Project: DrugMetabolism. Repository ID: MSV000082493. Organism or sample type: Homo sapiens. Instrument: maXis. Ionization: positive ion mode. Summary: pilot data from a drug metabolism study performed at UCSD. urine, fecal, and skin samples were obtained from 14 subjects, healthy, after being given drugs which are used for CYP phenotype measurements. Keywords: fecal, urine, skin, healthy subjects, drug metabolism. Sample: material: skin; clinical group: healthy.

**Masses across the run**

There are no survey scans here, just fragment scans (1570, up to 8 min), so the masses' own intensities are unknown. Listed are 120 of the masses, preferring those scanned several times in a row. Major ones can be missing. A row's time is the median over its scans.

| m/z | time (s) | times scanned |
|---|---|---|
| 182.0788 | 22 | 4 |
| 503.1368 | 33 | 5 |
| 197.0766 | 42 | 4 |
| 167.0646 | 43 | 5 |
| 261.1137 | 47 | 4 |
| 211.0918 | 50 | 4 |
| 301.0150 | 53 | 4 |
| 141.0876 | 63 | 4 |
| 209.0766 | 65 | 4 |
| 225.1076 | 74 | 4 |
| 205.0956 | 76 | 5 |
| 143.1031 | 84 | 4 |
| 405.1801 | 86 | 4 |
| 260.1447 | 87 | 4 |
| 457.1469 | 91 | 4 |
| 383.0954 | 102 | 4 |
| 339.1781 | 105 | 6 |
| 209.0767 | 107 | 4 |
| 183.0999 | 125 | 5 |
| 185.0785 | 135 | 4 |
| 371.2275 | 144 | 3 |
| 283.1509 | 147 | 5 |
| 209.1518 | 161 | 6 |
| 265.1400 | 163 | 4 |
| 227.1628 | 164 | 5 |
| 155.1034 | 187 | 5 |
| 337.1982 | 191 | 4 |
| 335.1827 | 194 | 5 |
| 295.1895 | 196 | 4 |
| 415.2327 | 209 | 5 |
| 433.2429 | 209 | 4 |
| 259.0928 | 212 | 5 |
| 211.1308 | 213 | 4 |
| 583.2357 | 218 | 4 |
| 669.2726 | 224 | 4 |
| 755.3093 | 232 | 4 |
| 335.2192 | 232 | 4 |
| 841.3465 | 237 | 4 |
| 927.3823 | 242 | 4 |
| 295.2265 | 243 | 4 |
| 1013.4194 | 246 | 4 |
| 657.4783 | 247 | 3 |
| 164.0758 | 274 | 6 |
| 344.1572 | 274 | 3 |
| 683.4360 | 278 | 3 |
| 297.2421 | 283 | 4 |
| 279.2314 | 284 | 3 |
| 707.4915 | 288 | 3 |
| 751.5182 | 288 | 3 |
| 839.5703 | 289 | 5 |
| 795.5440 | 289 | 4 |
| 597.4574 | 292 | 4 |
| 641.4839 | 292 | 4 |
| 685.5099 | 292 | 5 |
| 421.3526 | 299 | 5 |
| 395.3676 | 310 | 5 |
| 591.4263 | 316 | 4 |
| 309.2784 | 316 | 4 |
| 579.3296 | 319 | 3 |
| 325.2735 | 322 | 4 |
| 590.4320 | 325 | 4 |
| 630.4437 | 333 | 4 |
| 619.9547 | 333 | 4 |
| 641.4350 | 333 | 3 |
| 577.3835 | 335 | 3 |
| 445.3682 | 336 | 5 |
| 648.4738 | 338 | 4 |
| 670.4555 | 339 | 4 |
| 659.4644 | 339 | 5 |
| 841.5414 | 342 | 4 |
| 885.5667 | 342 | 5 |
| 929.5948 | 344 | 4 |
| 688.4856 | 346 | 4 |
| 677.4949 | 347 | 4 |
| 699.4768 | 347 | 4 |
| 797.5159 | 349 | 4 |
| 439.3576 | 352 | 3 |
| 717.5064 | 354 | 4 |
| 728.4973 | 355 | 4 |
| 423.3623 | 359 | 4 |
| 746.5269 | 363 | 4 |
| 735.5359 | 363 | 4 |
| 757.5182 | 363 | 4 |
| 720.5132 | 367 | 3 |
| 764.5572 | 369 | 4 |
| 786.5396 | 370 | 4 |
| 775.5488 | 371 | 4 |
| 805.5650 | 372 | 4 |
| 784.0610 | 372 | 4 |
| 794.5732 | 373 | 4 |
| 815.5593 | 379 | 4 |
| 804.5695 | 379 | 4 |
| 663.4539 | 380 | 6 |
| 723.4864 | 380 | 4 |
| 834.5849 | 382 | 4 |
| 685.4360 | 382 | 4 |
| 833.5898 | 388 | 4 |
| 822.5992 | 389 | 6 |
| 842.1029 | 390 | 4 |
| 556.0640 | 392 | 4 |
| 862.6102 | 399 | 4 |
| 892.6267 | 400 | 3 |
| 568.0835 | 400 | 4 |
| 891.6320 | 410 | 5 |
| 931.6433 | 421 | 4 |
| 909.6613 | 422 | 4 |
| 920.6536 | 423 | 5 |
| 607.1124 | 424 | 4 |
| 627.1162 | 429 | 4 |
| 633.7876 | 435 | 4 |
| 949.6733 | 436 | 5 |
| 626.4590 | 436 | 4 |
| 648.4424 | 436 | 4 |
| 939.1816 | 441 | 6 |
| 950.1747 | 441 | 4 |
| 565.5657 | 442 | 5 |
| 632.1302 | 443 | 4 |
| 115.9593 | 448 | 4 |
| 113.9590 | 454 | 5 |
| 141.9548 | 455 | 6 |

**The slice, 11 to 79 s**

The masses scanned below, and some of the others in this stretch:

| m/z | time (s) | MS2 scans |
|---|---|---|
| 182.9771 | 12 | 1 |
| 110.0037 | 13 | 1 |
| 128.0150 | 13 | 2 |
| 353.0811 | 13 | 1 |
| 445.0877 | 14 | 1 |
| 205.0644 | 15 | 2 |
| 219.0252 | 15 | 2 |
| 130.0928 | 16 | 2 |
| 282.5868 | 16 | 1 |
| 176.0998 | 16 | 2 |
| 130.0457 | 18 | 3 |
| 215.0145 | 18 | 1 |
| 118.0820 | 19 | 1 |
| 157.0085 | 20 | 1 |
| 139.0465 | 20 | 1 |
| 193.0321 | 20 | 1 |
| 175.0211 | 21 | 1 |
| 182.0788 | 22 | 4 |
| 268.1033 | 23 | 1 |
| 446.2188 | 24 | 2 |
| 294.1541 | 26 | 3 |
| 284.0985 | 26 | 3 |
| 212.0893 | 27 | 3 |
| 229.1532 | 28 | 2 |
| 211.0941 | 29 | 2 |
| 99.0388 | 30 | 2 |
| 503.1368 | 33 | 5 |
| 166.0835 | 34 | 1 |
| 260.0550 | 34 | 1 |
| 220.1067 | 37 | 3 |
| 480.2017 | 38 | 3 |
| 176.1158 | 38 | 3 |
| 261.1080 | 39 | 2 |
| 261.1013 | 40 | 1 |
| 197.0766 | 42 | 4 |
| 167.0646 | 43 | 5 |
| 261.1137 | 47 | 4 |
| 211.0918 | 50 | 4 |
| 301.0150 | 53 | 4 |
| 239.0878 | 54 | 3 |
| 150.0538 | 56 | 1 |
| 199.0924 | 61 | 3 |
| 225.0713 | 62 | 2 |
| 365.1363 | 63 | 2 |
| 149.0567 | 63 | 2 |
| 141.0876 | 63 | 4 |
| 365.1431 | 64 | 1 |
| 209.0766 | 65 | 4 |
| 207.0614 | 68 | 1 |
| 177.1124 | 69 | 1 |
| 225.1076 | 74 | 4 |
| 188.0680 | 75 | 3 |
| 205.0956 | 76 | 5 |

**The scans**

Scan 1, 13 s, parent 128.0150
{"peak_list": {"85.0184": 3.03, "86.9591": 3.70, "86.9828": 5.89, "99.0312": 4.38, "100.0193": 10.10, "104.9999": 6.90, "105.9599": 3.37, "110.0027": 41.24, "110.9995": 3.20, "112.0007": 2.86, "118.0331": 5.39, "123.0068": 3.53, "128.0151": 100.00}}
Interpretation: The ion is C5H6NOS+. A better scan would help confirm this.

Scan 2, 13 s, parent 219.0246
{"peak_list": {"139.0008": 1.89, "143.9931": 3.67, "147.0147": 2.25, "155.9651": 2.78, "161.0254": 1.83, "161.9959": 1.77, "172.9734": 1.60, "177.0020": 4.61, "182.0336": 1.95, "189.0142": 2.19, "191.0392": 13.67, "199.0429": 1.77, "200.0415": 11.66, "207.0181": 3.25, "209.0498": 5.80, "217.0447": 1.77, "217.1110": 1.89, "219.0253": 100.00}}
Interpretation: Precursor loses CH2O to 189.0142, C2H5NO2 to 143.9931.

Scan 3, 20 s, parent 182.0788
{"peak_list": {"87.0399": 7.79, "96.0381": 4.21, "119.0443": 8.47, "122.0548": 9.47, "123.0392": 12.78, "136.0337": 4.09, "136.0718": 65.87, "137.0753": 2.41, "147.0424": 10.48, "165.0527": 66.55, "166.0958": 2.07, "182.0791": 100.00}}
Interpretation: Best ion formula, uncertain: C7H13NNaO3+. A better scan would help confirm this.
Fragment ions:
  182.0791 precursor
  165.0527 C7H10NaO3+ (NH3 lost)
  136.0718 C6H11NNaO+ (CH2O2 lost)

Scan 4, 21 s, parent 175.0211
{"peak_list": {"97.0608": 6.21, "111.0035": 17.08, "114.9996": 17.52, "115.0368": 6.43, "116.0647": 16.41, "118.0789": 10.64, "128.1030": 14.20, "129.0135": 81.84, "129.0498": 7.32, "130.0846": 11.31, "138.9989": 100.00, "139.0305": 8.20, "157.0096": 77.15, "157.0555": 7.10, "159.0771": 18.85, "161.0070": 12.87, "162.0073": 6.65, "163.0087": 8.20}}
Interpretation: Best ion formula, uncertain: C4H8NaO6+.
Fragment ions:
  157.0096 C4H6NaO5+ (H2O lost)
  129.0135 C3H6NaO4+ (CH2O2 lost)
  114.9996 C2H4NaO4+ (C2H4O2 lost)
  111.0035 C3H4NaO3+ (CH2O2 + H2O lost)

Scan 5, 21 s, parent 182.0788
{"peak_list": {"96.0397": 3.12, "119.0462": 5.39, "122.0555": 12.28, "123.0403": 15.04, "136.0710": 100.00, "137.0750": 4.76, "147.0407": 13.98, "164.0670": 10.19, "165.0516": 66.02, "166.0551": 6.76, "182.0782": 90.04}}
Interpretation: Best ion formula, uncertain: C7H13NNaO3+. A better scan would help confirm this.
Fragment ions:
  182.0782 precursor
  165.0516 C7H10NaO3+ (NH3 lost)
  164.0670 C7H11NNaO2+ (H2O lost)
  136.0710 C6H11NNaO+ (CH2O2 lost)
  123.0403 C5H8NaO2+ (C2H5NO lost)
  122.0555 C5H9NNaO+ (C2H4O2 lost)
  119.0462 C6H8NaO+ (CH5NO2 lost)

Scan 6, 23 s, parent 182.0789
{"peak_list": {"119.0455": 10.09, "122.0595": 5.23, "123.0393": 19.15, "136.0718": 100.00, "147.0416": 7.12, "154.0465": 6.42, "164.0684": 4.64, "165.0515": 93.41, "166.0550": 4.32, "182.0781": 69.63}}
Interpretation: Precursor loses NH3 to 165.0515, CH2O2 to 136.0718. Formula candidates: C7H13NNaO3+, score 0.42. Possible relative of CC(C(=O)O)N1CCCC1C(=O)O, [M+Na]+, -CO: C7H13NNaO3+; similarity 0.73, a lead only.

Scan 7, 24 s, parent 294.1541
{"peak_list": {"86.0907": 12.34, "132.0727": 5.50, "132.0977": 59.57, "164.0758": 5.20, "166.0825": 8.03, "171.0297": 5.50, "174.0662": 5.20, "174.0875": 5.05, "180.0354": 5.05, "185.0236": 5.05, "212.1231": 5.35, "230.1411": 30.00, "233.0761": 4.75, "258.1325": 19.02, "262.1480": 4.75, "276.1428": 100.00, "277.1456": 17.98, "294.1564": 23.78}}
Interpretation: Likely formula C12H23NO7 ([M+H]+, ion C12H24NO7+).

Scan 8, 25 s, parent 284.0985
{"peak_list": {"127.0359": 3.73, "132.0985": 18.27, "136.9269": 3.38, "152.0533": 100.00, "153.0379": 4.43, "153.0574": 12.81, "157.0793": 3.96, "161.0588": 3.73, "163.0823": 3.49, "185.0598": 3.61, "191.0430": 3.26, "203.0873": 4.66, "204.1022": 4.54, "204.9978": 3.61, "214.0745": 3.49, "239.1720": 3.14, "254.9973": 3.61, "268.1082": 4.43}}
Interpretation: Likely formula C10H13N5O5 ([M+H]+, ion C10H14N5O5+). A better scan would help confirm this.

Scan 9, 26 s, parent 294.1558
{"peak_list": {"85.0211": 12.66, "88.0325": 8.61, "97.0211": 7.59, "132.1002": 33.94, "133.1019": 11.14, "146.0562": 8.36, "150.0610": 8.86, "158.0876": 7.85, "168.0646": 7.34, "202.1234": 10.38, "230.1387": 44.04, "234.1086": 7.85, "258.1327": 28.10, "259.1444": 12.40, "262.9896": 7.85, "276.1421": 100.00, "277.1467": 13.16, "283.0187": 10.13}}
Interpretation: Likely formula C12H23NO7 ([M+H]+, ion C12H24NO7+). A better scan would help confirm this.
Fragment ions:
  276.1421 C12H22NO6+ (H2O lost)
  258.1327 C12H20NO5+ (2 H2O lost)
  230.1387 C11H20NO4+ (CH2O2 + H2O lost)
  132.1002 C6H14NO2+

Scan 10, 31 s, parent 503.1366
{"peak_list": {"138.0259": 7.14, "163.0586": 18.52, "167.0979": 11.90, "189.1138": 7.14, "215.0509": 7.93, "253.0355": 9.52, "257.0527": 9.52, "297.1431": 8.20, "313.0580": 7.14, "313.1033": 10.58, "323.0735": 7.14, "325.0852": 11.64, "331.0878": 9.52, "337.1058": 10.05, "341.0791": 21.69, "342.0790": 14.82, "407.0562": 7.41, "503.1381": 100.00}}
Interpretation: Precursor loses C6H10O5 to 341.0791, C6H12O6 to 323.0735.

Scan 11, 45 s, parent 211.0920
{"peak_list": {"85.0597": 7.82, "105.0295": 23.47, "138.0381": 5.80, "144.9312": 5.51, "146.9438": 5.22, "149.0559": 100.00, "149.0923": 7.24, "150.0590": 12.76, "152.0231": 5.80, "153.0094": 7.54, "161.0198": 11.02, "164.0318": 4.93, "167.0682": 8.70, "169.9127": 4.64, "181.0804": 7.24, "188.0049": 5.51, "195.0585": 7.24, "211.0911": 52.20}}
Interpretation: Best ion formula, uncertain: C9H16NaO4+. A better scan would help confirm this.
Fragment ions:
  211.0911 precursor
  149.0923 C8H14NaO+ (CH2O3 lost)
  149.0559 C7H10NaO2+ (C2H6O2 lost)
  105.0295 C5H6NaO+

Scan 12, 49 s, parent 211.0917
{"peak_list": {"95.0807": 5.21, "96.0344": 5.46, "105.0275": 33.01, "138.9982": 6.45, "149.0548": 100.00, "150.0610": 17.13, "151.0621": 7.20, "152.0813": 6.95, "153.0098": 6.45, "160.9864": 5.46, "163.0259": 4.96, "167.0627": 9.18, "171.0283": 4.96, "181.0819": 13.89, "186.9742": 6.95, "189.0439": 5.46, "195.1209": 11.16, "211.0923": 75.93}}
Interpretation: Best ion formula, uncertain: C9H16NaO4+. A better scan would help confirm this. Some main peaks are unassigned, so the spectrum may be mixed.

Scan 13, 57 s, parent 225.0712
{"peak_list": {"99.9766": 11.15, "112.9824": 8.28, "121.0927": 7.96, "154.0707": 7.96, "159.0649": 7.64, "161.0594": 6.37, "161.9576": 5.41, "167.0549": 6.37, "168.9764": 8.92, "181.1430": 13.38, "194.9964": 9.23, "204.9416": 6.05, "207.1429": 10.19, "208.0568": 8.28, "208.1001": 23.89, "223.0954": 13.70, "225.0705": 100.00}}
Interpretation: Best ion formula, uncertain: C9H14NaO5+. Another ion of the same compound would help confirm this.

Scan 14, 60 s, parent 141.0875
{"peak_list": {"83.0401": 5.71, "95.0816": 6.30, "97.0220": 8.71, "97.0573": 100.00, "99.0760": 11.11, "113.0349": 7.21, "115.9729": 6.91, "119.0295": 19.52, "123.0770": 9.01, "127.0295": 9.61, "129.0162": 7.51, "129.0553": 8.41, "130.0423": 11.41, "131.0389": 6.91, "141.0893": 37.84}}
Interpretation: Best ion formula, uncertain: C6H14NaO2+. A better scan would help confirm this. Some main peaks are unassigned, so the spectrum may be mixed.

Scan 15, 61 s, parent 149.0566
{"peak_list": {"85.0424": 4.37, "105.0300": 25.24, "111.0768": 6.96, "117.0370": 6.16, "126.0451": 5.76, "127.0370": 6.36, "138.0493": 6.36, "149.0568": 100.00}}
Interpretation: Best ion formula, uncertain: C7H10NaO2+. A better scan would help confirm this.

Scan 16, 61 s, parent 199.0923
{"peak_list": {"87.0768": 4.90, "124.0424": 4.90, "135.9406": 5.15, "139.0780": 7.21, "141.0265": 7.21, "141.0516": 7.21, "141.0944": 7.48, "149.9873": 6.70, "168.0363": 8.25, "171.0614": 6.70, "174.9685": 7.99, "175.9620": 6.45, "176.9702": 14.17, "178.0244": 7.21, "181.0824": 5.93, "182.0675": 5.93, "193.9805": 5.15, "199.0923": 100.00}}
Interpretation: The ion is C8H16NaO4+. Another ion of the same compound would help confirm this.

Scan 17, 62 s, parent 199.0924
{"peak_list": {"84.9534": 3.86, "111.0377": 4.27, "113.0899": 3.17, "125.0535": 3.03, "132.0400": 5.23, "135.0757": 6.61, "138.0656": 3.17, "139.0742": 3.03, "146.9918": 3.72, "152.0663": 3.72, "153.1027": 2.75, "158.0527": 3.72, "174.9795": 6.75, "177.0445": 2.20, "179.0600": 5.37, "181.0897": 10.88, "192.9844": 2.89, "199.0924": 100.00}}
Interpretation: Best ion formula, uncertain: C8H16NaO4+. Another ion of the same compound would help confirm this.

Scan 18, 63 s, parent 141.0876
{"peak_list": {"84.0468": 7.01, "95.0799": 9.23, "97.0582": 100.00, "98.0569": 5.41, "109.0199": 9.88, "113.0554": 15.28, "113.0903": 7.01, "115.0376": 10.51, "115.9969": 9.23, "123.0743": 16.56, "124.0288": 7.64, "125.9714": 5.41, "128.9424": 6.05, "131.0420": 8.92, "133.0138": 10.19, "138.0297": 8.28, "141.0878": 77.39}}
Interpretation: Best ion formula, uncertain: C6H14NaO2+. A better scan would help confirm this. Some main peaks are unassigned, so the spectrum may be mixed.

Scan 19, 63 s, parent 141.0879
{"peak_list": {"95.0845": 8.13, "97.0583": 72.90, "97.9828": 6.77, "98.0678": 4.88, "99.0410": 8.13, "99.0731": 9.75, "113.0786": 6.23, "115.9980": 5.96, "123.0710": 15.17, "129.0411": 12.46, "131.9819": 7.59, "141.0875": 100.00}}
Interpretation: Best ion formula, uncertain: C6H14NaO2+. A better scan would help confirm this. Some main peaks are unassigned, so the spectrum may be mixed.

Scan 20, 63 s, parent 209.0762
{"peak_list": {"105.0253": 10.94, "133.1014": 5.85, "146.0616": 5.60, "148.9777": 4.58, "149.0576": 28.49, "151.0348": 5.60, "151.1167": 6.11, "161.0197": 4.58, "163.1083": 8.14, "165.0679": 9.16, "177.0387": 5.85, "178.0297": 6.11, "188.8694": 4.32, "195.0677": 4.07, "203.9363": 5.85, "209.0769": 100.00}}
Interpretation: Best ion formula, uncertain: C9H14NaO4+. A better scan would help confirm this.

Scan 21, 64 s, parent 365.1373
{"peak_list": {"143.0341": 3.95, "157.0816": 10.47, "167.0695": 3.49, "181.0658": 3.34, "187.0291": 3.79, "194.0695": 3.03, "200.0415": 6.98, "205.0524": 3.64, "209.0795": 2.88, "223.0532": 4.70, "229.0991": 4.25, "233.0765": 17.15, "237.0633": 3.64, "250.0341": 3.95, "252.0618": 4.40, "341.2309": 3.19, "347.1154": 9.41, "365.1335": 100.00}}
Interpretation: [M+Na]+ of C20H22O5; best candidate, uncertain: Di(propylene glycol) dibenzoate, CC(COCC(C)OC(=O)c1ccccc1)OC(=O)c1ccccc1. Another ion of the same compound would help confirm this.
Fragment ions:
  365.1335 precursor
  233.0765 C11H14NaO4+
  181.0658 C13H9O+
  167.0695 C9H11O3+
  157.0816 C6H14NaO3+
  143.0341 C6H7O4+

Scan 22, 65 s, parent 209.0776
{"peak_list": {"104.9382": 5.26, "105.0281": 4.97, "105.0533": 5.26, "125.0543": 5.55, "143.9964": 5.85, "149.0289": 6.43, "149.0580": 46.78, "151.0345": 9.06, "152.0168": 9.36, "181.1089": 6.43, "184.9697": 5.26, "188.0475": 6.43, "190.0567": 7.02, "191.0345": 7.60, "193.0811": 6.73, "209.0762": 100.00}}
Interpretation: Best ion formula, uncertain: C9H14NaO4+. A better scan would help confirm this.

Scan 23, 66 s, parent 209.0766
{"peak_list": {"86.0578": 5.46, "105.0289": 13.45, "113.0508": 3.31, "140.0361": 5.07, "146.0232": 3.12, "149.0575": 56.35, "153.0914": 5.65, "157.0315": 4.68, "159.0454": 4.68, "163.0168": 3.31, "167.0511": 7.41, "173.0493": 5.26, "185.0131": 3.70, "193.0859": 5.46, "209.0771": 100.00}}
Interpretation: Best ion formula, uncertain: C9H14NaO4+. A better scan would help confirm this.
Fragment ions:
  209.0771 precursor
  149.0575 C7H10NaO2+ (C2H4O2 lost)
  105.0289 C5H6NaO+

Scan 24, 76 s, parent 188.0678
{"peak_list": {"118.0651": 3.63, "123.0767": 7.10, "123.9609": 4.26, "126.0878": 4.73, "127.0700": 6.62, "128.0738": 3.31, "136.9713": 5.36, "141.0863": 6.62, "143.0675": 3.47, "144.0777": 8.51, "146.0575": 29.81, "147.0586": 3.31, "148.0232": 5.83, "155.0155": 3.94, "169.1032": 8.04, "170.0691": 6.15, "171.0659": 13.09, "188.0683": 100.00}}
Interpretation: Best ion formula, uncertain: C9H11NNaO2+.

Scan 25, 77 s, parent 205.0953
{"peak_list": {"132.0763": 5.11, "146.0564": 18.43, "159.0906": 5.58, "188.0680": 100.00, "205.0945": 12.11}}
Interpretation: [M+H]+ of Tryptophan (C11H12N2O2); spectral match. NC(Cc1c[nH]c2ccccc12)C(=O)O Alternative with the same formula: O=C(O)CNCc1c[nH]c2ccccc12. Class: Organoheterocyclic compounds / Indoles and derivatives.
Fragment ions:
  205.0945 precursor
  188.0680 C11H10NO2+ (NH3 lost)
  159.0906 C10H11N2+ (CH2O2 lost)

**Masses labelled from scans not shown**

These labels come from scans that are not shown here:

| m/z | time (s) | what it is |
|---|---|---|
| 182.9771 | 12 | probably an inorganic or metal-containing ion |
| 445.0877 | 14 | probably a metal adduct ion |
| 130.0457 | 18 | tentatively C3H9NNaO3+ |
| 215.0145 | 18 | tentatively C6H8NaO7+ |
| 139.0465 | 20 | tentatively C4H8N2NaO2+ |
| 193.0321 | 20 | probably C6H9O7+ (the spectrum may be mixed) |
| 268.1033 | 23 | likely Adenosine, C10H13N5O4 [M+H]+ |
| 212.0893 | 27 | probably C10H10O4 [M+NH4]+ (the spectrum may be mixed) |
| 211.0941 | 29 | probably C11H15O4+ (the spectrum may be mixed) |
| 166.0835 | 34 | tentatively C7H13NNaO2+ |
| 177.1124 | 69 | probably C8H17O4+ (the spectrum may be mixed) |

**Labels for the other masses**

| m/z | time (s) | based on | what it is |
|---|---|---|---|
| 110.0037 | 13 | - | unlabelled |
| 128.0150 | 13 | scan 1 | probably C5H6NOS+ |
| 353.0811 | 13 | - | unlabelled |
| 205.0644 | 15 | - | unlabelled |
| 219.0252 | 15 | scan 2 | unlabelled |
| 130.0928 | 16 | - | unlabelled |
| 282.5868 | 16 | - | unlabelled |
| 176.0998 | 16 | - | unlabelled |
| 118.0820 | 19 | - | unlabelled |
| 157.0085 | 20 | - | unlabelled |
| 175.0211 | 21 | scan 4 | tentatively C4H8NaO6+ |
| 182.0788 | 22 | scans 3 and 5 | tentatively C7H13NNaO3+ |
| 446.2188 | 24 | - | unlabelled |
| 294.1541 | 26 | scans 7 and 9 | probably C12H23NO7 [M+H]+ |
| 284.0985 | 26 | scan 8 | probably C10H13N5O5 [M+H]+ |
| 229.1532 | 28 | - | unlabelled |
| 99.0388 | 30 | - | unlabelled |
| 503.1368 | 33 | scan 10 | unlabelled |
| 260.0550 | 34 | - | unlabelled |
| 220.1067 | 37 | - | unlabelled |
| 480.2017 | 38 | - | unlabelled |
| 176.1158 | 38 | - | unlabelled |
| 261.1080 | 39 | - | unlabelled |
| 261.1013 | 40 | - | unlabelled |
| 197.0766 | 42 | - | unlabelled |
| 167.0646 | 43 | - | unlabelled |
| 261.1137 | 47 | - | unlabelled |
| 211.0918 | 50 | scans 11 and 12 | tentatively C9H16NaO4+ |
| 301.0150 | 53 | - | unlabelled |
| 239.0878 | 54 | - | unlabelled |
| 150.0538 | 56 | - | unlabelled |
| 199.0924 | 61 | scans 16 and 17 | probably C8H16NaO4+ |
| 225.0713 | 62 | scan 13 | tentatively C9H14NaO5+ |
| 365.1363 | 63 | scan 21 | tentatively Di(propylene glycol) dibenzoate, C20H22O5 [M+Na]+, usually a lab contaminant |
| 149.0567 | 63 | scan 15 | tentatively C7H10NaO2+ |
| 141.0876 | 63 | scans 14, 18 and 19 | tentatively C6H14NaO2+ (the spectrum may be mixed) |
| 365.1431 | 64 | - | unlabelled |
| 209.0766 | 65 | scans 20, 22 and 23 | tentatively C9H14NaO4+ |
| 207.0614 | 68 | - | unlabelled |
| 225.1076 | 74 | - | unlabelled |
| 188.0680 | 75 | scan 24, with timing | tentatively C9H11NNaO2+, though it may just be [M+H-NH3]+ of the molecule that gives 205.0956 (putatively Tryptophan or an isomer) |
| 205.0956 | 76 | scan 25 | putatively Tryptophan or an isomer, C11H12N2O2 [M+H]+ |